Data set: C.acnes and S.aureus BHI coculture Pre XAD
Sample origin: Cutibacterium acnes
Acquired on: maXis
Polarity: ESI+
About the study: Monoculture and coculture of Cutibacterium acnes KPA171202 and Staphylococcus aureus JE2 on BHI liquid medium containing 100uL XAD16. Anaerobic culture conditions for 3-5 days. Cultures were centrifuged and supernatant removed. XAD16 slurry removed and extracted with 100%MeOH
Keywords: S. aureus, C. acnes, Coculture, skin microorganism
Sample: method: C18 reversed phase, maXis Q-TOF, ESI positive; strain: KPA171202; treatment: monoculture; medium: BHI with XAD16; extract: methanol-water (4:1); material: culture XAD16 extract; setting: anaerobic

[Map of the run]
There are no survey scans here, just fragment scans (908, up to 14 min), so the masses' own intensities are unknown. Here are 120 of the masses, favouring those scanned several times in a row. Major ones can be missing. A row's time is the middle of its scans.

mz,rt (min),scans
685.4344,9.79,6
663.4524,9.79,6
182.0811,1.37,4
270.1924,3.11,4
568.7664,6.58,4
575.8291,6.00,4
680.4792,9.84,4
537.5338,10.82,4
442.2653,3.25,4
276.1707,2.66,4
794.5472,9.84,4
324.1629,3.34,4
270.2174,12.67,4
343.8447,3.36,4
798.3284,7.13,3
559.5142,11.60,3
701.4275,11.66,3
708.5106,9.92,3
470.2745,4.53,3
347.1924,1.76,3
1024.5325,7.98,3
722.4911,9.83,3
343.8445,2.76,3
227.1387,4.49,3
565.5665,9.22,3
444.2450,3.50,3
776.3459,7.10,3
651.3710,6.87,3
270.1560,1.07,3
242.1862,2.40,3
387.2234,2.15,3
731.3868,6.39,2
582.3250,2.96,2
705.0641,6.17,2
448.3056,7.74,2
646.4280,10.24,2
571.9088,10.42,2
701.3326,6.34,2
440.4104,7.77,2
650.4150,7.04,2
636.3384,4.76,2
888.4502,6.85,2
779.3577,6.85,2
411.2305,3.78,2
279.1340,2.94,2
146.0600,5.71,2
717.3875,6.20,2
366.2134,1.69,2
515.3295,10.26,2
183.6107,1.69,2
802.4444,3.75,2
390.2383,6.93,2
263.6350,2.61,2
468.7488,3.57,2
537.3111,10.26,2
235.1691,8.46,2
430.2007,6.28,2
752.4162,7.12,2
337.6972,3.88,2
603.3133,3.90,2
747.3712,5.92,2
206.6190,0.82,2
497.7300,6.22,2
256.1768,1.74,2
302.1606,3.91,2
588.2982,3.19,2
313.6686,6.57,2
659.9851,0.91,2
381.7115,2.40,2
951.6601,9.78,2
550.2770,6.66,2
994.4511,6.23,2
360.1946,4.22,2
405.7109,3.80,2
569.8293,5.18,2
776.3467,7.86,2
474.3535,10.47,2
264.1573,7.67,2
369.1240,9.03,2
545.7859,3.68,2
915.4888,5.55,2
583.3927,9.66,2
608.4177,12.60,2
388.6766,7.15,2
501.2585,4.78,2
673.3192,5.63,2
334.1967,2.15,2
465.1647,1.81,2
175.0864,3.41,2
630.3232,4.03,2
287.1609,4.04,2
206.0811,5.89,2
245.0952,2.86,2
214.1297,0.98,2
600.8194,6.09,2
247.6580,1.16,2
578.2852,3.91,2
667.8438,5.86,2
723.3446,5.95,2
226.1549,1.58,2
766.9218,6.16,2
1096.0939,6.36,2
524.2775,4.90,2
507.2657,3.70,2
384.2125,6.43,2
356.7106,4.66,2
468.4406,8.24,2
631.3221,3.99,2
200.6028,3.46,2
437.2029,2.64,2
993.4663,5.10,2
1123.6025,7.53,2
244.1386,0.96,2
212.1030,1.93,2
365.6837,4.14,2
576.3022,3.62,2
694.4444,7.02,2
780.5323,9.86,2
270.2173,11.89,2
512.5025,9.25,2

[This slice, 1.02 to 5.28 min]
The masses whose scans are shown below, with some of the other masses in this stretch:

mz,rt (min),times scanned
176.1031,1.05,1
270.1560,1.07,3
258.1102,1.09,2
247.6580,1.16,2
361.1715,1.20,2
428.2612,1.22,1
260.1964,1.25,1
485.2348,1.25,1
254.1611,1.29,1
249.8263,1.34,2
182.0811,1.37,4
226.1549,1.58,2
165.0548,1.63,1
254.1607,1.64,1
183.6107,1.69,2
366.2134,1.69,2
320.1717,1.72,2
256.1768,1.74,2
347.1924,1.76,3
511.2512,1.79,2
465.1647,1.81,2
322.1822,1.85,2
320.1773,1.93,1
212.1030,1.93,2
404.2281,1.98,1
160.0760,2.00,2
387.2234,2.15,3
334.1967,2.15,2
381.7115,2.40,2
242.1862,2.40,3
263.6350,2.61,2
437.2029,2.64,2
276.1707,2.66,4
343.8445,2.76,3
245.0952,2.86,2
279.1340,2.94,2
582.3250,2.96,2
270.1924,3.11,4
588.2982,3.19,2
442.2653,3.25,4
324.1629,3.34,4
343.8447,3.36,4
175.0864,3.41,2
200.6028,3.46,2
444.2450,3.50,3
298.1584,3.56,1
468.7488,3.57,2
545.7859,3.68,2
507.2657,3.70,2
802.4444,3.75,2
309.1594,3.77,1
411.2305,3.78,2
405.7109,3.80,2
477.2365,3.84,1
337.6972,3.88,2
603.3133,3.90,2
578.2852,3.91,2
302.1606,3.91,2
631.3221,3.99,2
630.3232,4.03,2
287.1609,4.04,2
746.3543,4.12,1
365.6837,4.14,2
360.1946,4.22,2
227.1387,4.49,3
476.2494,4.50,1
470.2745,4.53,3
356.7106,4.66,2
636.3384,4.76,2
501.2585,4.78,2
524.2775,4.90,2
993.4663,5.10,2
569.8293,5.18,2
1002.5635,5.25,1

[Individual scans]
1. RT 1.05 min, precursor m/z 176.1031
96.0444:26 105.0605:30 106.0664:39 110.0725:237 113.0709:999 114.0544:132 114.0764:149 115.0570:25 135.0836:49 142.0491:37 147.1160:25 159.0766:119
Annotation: [M+H]+ of C6H13N3O3: Citrulline, NC(=O)NCCCC(N)C(=O)O.
Chance of each structure for C6H13N3O3 [M+H]+:
  Citrulline, NC(=O)NCCCC(N)C(=O)O, p=0.92
  none of these, p=0.08
Annotated peaks:
  m/z 159.0766 C6H11N2O3+ loss of NH3
  m/z 114.0544 C5H8NO2+ loss of CH6N2O
  m/z 113.0709 C5H9N2O+ loss of CH5NO2

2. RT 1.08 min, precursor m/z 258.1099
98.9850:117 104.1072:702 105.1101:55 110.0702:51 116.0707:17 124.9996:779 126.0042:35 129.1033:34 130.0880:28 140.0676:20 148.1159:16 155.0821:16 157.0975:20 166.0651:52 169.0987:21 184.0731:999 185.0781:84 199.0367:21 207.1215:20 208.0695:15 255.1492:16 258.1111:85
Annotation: The ion is C8H21NO6P+.
Annotated peaks:
  m/z 258.1111 C8H21NO6P+ (precursor)
  m/z 184.0731 C5H15NO4P+ loss of C3H6O2
  m/z 124.9996 C2H6O4P+
  m/z 104.1072 C5H14NO+
  m/z 98.9850 H4O4P+

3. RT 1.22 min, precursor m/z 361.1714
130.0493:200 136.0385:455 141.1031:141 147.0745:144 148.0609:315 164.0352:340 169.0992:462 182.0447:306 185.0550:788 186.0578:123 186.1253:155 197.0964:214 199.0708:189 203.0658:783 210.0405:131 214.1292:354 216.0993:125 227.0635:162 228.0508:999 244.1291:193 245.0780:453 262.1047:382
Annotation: C14H25N4O7+; most likely C14H24N4O7 as [M+H]+. No structure assigned.
Chance of each structure for C14H24N4O7 [M+H]+:
  Val-Asn-Glu, CC(C)C(N)C(=O)NC(CC(N)=O)C(=O)NC(CCC(=O)O)C(=O)O, p=0.51
  Val-Asp-Gln, CC(C)C(N)C(=O)NC(CC(=O)O)C(=O)NC(CCC(N)=O)C(=O)O, p=0.06
  none of these, p=0.43
Annotated peaks:
  m/z 245.0780 C9H13N2O6+
  m/z 244.1291 C10H18N3O4+
  m/z 228.0508 C9H10NO6+
  m/z 227.0635 C4H11N4O7+
  m/z 203.0658 C7H11N2O5+
  m/z 199.0708 C8H11N2O4+
  m/z 185.0550 C7H9N2O4+
  m/z 182.0447 C8H8NO4+
  m/z 164.0352 C8H6NO3+
  m/z 148.0609 C5H10NO4+
  m/z 141.1031 C7H13N2O+
  m/z 136.0385 C7H6NO2+
  m/z 130.0493 C5H8NO3+

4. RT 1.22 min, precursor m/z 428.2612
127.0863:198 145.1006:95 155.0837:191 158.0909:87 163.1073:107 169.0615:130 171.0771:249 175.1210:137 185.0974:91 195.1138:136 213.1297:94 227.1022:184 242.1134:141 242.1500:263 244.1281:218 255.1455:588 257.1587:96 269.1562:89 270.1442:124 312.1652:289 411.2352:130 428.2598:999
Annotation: C18H34N7O5+; most likely C18H33N7O5 as [M+H]+. No structure assigned.
Annotated peaks:
  m/z 428.2598 C18H34N7O5+ (precursor)
  m/z 411.2352 C18H31N6O5+ loss of NH3
  m/z 312.1652 C13H22N5O4+
  m/z 270.1442 C12H20N3O4+
  m/z 269.1562 C7H21N6O5+
  m/z 257.1587 C9H19N7O2+•
  m/z 255.1455 C11H19N4O3+
  m/z 244.1281 C10H18N3O4+
  m/z 242.1500 C11H20N3O3+
  m/z 242.1134 C10H16N3O4+
  m/z 227.1022 C10H15N2O4+
  m/z 195.1138 C10H15N2O2+
  m/z 171.0771 C7H11N2O3+
  m/z 169.0615 C7H9N2O3+
  m/z 163.1073 C6H15N2O3+
  m/z 145.1006 C11H13+
  m/z 127.0863 C6H11N2O+

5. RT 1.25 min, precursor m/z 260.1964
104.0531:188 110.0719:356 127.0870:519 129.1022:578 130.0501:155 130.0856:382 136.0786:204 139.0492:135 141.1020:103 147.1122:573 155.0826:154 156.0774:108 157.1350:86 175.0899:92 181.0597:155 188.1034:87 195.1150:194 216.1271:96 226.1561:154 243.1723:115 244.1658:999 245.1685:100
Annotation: C12H26N3O3+; most likely C12H25N3O3 as [M+H]+. No structure assigned.
Annotated peaks:
  m/z 244.1658 C11H22N3O3+ loss of CH4
  m/z 226.1561 C11H20N3O2+
  m/z 188.1034 C7H14N3O3+ loss of C5H12
  m/z 147.1122 C6H15N2O2+
  m/z 141.1020 C7H13N2O+
  m/z 139.0492 C6H7N2O2+
  m/z 130.0856 C6H12NO2+
  m/z 130.0501 C5H8NO3+
  m/z 129.1022 C6H13N2O+
  m/z 127.0870 C6H11N2O+
  m/z 110.0719 C5H8N3+

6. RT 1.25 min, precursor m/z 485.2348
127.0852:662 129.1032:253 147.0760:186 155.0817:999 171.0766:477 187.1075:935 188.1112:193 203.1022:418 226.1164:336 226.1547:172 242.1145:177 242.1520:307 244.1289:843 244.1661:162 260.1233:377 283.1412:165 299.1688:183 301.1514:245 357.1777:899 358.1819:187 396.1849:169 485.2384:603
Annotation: Fragments with one fitting formula: 147.0760 C5H11N2O3+, 129.1032 C6H13N2O+.

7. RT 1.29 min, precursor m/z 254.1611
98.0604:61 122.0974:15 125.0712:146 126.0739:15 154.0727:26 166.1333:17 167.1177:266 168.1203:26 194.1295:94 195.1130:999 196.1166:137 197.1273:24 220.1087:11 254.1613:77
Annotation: Tentatively Verpacamide A, NC(N)=NCCCC1NC(=O)C2CCCN2C1=O or a related isomer (C11H19N5O2, [M+H]+). Class: Carboxylic acids and derivatives.
Annotated peaks:
  m/z 254.1613 C11H20N5O2+ (precursor)
  m/z 195.1130 C10H15N2O2+ loss of CH5N3
  m/z 194.1295 C10H16N3O+ loss of CH4N2O
  m/z 167.1177 C9H15N2O+ loss of C2H5N3O
  m/z 125.0712 C6H9N2O+
  m/z 98.0604 C5H8NO+

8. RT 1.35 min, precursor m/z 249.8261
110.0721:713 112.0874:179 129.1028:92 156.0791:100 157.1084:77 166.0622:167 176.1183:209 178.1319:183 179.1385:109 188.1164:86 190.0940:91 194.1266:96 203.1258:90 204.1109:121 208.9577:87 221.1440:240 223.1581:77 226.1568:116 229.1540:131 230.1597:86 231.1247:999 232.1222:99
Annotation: Unassigned.

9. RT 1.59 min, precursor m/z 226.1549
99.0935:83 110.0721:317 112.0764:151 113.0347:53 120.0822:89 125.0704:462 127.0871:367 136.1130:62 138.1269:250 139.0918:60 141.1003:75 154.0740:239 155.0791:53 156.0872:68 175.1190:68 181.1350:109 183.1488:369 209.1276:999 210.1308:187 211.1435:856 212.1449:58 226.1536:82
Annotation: Best ion formula, uncertain: C11H20N3O2+. This scan alone may not settle the call.
Annotated peaks:
  m/z 226.1536 C11H20N3O2+ (precursor)
  m/z 209.1276 C11H17N2O2+ loss of NH3
  m/z 183.1488 C10H19N2O+ loss of HNCO
  m/z 154.0740 C7H10N2O2+•
  m/z 138.1269 C9H16N+ loss of C2H4N2O2
  m/z 136.1130 C9H14N+ loss of C2H6N2O2
  m/z 127.0871 C6H11N2O+ loss of C5H9NO
  m/z 125.0704 C6H9N2O+
  m/z 113.0347 C4H5N2O2+
  m/z 112.0764 C6H10NO+
  m/z 110.0721 C5H8N3+

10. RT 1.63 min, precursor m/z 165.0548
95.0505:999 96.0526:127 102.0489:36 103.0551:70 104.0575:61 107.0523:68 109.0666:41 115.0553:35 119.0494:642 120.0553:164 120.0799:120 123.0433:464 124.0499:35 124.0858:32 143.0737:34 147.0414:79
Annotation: Precursor loses C2H2O to 123.0433, CH2O2 to 119.0494. Fragments with one fitting formula: 103.0551 C8H7+.

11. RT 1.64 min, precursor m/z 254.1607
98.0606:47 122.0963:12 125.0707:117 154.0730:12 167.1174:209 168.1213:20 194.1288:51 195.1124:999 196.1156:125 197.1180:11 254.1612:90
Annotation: Tentatively Verpacamide A, NC(N)=NCCCC1NC(=O)C2CCCN2C1=O or a related isomer (C11H19N5O2, [M+H]+).
Annotated peaks:
  m/z 254.1612 C11H20N5O2+ (precursor)
  m/z 195.1124 C10H15N2O2+ loss of CH5N3
  m/z 194.1288 C10H16N3O+ loss of CH4N2O
  m/z 167.1174 C9H15N2O+ loss of C2H5N3O
  m/z 125.0707 C6H9N2O+
  m/z 98.0606 C5H8NO+

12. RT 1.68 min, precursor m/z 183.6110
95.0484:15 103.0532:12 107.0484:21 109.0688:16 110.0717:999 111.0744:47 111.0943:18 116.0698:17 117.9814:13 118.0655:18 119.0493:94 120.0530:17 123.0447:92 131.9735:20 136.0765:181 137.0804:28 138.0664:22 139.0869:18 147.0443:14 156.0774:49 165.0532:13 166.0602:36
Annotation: No confident match or formula.

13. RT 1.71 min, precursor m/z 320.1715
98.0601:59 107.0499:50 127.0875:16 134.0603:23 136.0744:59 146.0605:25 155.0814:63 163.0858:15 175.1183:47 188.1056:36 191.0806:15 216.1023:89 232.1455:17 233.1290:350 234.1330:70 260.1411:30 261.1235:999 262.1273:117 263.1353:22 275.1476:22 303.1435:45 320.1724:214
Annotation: Tentatively N=C(N)NCCCC1NC(=O)C(Cc2ccc(O)cc2)NC1=O or a related isomer (C15H21N5O3, [M+H]+).
Annotated peaks:
  m/z 320.1724 C15H22N5O3+ (precursor)
  m/z 303.1435 C15H19N4O3+ loss of NH3
  m/z 261.1235 C14H17N2O3+ loss of CH5N3
  m/z 233.1290 C13H17N2O2+ loss of C2H5N3O
  m/z 216.1023 C13H14NO2+
  m/z 175.1183 C6H15N4O2+
  m/z 155.0814 C7H11N2O2+
  m/z 107.0499 C7H7O+
  m/z 98.0601 C5H8NO+

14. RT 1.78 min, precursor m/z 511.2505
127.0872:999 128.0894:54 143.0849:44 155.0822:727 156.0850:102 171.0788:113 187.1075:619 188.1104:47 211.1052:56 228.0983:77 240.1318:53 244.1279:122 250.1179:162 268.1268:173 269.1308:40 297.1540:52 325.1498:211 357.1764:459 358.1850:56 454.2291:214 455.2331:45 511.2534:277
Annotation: Tentatively CC(NC(=O)C1CCCN1C(=O)CNC(=O)C1CC(O)CN1C(=O)C1CCCN1C(=O)CN)C(=O)O or a related isomer (C22H34N6O8, [M+H]+). Class: Polypeptides.
Annotated peaks:
  m/z 511.2534 C22H35N6O8+ (precursor)
  m/z 454.2291 C20H32N5O7+ loss of C2H3NO
  m/z 357.1764 C15H25N4O6+
  m/z 325.1498 C14H21N4O5+
  m/z 250.1179 C12H16N3O3+
  m/z 228.0983 C9H14N3O4+
  m/z 187.1075 C8H15N2O3+
  m/z 171.0788 C10H9N3+•
  m/z 155.0822 C7H11N2O2+
  m/z 143.0849 C11H11+
  m/z 127.0872 C6H11N2O+

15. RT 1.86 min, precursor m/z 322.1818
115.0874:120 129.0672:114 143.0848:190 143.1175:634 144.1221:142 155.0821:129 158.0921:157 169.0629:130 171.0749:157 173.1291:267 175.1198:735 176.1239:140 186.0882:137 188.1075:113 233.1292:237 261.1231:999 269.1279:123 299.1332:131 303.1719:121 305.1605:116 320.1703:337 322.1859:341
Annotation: Fragments with one fitting formula: 143.0848 C11H11+, 115.0874 C5H11N2O+.

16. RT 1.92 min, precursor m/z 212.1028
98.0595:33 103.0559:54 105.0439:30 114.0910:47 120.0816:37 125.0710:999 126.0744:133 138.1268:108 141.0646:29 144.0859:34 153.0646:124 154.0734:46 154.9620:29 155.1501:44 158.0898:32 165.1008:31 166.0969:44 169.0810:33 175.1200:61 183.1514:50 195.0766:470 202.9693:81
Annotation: Best ion formula, uncertain: C9H14N3O3+. This spectrum alone may not be enough to confirm it.
Annotated peaks:
  m/z 195.0766 C9H11N2O3+ loss of NH3
  m/z 166.0969 C8H12N3O+ loss of CH2O2
  m/z 125.0710 C6H9N2O+ loss of C3H5NO2
  m/z 114.0910 C6H12NO+ loss of C3H2N2O2

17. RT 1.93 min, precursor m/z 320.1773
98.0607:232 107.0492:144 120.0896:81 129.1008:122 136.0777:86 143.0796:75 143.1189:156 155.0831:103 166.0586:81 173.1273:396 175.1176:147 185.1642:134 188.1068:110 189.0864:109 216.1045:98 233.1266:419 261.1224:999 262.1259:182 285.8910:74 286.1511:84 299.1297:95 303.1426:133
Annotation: Fragments with one fitting formula: 143.1189 C7H15N2O+, 98.0607 C5H8NO+.

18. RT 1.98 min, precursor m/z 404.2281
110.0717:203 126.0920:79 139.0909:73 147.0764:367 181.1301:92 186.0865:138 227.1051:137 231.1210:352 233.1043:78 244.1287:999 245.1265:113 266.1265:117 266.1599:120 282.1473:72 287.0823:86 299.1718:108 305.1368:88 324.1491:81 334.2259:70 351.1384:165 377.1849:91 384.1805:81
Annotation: Best ion formula, uncertain: C20H30N5O4+.
Annotated peaks:
  m/z 299.1718 C13H23N4O4+
  m/z 266.1599 C12H20N5O2+
  m/z 245.1265 C12H15N5O+•
  m/z 244.1287 C10H18N3O4+
  m/z 233.1043 C11H13N4O2+
  m/z 186.0865 C7H12N3O3+
  m/z 181.1301 C5H17N4O3+
  m/z 147.0764 C5H11N2O3+
  m/z 126.0920 C7H12NO+
  m/z 110.0717 C5H8N3+

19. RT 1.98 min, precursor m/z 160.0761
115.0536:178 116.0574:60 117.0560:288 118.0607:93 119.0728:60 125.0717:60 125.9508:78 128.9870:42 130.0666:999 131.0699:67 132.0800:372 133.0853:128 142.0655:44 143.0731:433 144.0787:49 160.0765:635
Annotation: Precursor loses CH2O to 130.0666, CH3NO to 115.0536. Fragments with one fitting formula: 132.0800 C9H10N+, 115.0536 C9H7+.

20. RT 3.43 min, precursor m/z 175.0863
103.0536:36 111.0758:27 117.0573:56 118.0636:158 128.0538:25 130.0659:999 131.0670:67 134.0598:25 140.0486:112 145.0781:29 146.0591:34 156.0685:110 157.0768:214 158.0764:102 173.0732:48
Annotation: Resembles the [M+H]+ spectrum of 1-Methylindole-3-carboxylic acid (Cn1cc(C(=O)O)c2ccccc21, m/z 176.0706); the precursor differs by +HN -O. That gives C10H10N2O ([M+H]+). Treat the relationship as a lead only.
Annotated peaks:
  m/z 157.0768 C10H9N2+ loss of H2O
  m/z 130.0659 C9H8N+ loss of CH3NO

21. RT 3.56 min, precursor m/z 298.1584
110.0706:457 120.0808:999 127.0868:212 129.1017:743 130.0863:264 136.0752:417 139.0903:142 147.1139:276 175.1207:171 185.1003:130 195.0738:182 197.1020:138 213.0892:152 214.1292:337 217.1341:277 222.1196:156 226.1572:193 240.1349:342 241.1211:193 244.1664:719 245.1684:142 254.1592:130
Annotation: Fragments with one fitting formula: 120.0808 C8H10N+, 110.0706 C5H8N3+.

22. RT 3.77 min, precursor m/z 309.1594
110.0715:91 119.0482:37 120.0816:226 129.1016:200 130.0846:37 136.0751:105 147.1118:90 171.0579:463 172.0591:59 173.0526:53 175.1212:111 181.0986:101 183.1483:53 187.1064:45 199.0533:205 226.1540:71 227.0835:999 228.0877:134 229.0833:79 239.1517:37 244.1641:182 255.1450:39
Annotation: Fragments with one fitting formula: 147.1118 C6H15N2O2+, 120.0816 C8H10N+.

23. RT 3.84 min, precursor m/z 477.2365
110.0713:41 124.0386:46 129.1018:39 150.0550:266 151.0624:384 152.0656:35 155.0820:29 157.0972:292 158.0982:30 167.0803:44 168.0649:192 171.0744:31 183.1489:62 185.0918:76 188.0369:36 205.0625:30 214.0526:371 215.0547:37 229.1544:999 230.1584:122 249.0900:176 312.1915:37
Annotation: C20H37N4O7S+; most likely C20H36N4O7S as [M+H]+. No structure assigned.
Chance of each structure for C20H36N4O7S [M+H]+:
  CCC(C)C(NC(=O)C1CCCN1C(=O)C(CCS(C)=O)NC(=O)C(N)C(C)O)C(=O)O (in silico), p=0.08
  CC(C)CC(NC(=O)C1CCCN1C(=O)C(CCS(C)=O)NC(=O)C(N)C(C)O)C(=O)O (in silico), p=0.03
  none of these, p=0.89
Annotated peaks:
  m/z 229.1544 C11H21N2O3+
  m/z 214.0526 C9H12NO3S+
  m/z 185.0918 C8H13N2O3+
  m/z 183.1489 C10H19N2O+
  m/z 168.0649 C8H10NO3+
  m/z 157.0972 C7H13N2O2+
  m/z 150.0550 C8H8NO2+
  m/z 124.0386 C6H6NO2+
  m/z 110.0713 C5H8N3+

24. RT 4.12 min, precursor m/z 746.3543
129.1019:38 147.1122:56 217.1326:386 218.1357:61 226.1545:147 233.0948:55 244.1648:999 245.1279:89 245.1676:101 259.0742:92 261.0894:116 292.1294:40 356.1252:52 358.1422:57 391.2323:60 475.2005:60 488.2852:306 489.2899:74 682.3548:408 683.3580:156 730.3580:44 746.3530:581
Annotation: C35H52N7O9S+; most likely C35H51N7O9S as [M+H]+. No structure assigned.
Chance of each structure for C35H51N7O9S [M+H]+:
  CS(=O)CCC(NC(=O)C1CCC(=O)N1)C(=O)N1CCCC1C(=O)NC(Cc1ccccc1)C(=O)N1CCCC1C(=O)NC(CCCCN)C(=O)O (in silico), p=0.20
  none of these, p=0.80
Annotated peaks:
  m/z 746.3530 C35H52N7O9S+ (precursor)
  m/z 245.1279 C14H17N2O2+
  m/z 244.1648 C11H22N3O3+
  m/z 226.1545 C11H20N3O2+
  m/z 217.1326 C13H17N2O+
  m/z 147.1122 C6H15N2O2+

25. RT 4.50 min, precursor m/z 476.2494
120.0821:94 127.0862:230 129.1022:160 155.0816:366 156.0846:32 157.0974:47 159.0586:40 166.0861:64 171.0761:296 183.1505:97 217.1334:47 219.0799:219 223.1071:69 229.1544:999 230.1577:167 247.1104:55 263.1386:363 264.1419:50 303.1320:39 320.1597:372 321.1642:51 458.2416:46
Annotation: Best ion formula, uncertain: C23H34N5O6+.
Annotated peaks:
  m/z 458.2416 C23H32N5O5+ loss of H2O
  m/z 320.1597 C16H22N3O4+
  m/z 263.1386 C14H19N2O3+
  m/z 229.1544 C11H21N2O3+
  m/z 223.1071 C11H15N2O3+
  m/z 219.0799 C16H11O+
  m/z 217.1334 C13H17N2O+
  m/z 171.0761 C7H11N2O3+
  m/z 166.0861 C9H12NO2+
  m/z 157.0974 C7H13N2O2+
  m/z 155.0816 C7H11N2O2+
  m/z 129.1022 C6H13N2O+
  m/z 127.0862 C6H11N2O+

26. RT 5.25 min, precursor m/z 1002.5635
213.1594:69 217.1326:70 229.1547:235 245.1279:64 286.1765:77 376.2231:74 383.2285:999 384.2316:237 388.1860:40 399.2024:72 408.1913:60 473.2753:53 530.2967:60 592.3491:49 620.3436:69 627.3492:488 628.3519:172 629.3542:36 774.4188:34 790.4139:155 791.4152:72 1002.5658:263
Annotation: C52H76N9O11+; most likely C52H75N9O11 as [M+H]+. No structure assigned.
Annotated peaks:
  m/z 1002.5658 C52H76N9O11+ (precursor)
  m/z 245.1279 C14H17N2O2+
  m/z 229.1547 C11H21N2O3+
  m/z 217.1326 C13H17N2O+
  m/z 213.1594 C11H21N2O2+

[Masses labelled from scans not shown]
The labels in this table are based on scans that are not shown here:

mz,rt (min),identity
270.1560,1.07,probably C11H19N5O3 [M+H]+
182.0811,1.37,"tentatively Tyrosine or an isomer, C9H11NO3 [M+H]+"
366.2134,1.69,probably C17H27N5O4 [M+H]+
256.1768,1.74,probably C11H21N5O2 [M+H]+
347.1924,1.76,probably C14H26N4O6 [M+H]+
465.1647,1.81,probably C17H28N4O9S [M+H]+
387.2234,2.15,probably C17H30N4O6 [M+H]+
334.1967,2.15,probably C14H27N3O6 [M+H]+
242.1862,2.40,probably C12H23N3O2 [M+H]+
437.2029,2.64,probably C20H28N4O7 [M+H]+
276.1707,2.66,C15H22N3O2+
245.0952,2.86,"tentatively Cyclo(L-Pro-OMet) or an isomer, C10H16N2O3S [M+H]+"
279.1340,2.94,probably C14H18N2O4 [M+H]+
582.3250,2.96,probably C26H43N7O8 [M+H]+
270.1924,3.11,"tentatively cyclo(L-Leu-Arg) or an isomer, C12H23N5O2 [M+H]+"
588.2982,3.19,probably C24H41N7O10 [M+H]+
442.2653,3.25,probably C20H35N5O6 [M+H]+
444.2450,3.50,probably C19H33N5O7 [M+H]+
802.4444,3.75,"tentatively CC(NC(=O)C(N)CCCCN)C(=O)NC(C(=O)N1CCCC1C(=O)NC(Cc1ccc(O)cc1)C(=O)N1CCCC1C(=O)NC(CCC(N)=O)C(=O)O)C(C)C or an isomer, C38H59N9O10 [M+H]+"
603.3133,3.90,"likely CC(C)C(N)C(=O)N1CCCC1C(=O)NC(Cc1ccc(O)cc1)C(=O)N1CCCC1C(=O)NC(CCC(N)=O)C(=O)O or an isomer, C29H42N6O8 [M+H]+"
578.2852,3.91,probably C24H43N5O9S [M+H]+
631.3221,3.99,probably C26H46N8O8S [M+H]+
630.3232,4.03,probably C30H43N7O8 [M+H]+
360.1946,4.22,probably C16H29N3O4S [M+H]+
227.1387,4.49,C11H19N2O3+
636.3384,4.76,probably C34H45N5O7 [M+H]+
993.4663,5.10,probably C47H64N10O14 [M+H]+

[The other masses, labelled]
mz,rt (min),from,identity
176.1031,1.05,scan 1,"Citrulline, C6H13N3O3 [M+H]+"
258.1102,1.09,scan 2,C8H21NO6P+
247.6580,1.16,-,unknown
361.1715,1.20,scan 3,probably C14H24N4O7 [M+H]+
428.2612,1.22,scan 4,probably C18H33N7O5 [M+H]+
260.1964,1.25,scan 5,probably C12H25N3O3 [M+H]+
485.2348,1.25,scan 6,unknown
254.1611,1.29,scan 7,"tentatively Verpacamide A or an isomer, C11H19N5O2 [M+H]+"
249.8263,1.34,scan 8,unknown
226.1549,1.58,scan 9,tentatively C11H20N3O2+
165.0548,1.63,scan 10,unknown
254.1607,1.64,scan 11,"tentatively Verpacamide A or an isomer, C11H19N5O2 [M+H]+"
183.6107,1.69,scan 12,unknown
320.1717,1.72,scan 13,"tentatively N=C(N)NCCCC1NC(=O)C(Cc2ccc(O)cc2)NC1=O or an isomer, C15H21N5O3 [M+H]+"
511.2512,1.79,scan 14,"tentatively CC(NC(=O)C1CCCN1C(=O)CNC(=O)C1CC(O)CN1C(=O)C1CCCN1C(=O)CN)C(=O)O or an isomer, C22H34N6O8 [M+H]+"
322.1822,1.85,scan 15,unknown
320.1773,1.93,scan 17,unknown
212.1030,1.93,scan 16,tentatively C9H14N3O3+
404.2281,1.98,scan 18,tentatively C20H30N5O4+
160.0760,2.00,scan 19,unknown
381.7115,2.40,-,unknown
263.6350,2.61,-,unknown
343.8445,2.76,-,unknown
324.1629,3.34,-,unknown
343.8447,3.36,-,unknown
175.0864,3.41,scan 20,probably C10H10N2O [M+H]+
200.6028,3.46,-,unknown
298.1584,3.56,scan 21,unknown
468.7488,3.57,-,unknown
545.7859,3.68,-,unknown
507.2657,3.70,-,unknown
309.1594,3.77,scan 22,unknown
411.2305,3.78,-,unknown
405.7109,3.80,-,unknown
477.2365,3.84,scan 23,probably C20H36N4O7S [M+H]+
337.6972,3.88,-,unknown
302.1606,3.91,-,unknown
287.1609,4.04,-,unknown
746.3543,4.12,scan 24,probably C35H51N7O9S [M+H]+
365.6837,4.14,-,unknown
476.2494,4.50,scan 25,tentatively C23H34N5O6+
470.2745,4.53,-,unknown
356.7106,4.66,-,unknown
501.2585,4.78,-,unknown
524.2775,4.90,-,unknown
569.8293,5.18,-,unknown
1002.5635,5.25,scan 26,probably C52H75N9O11 [M+H]+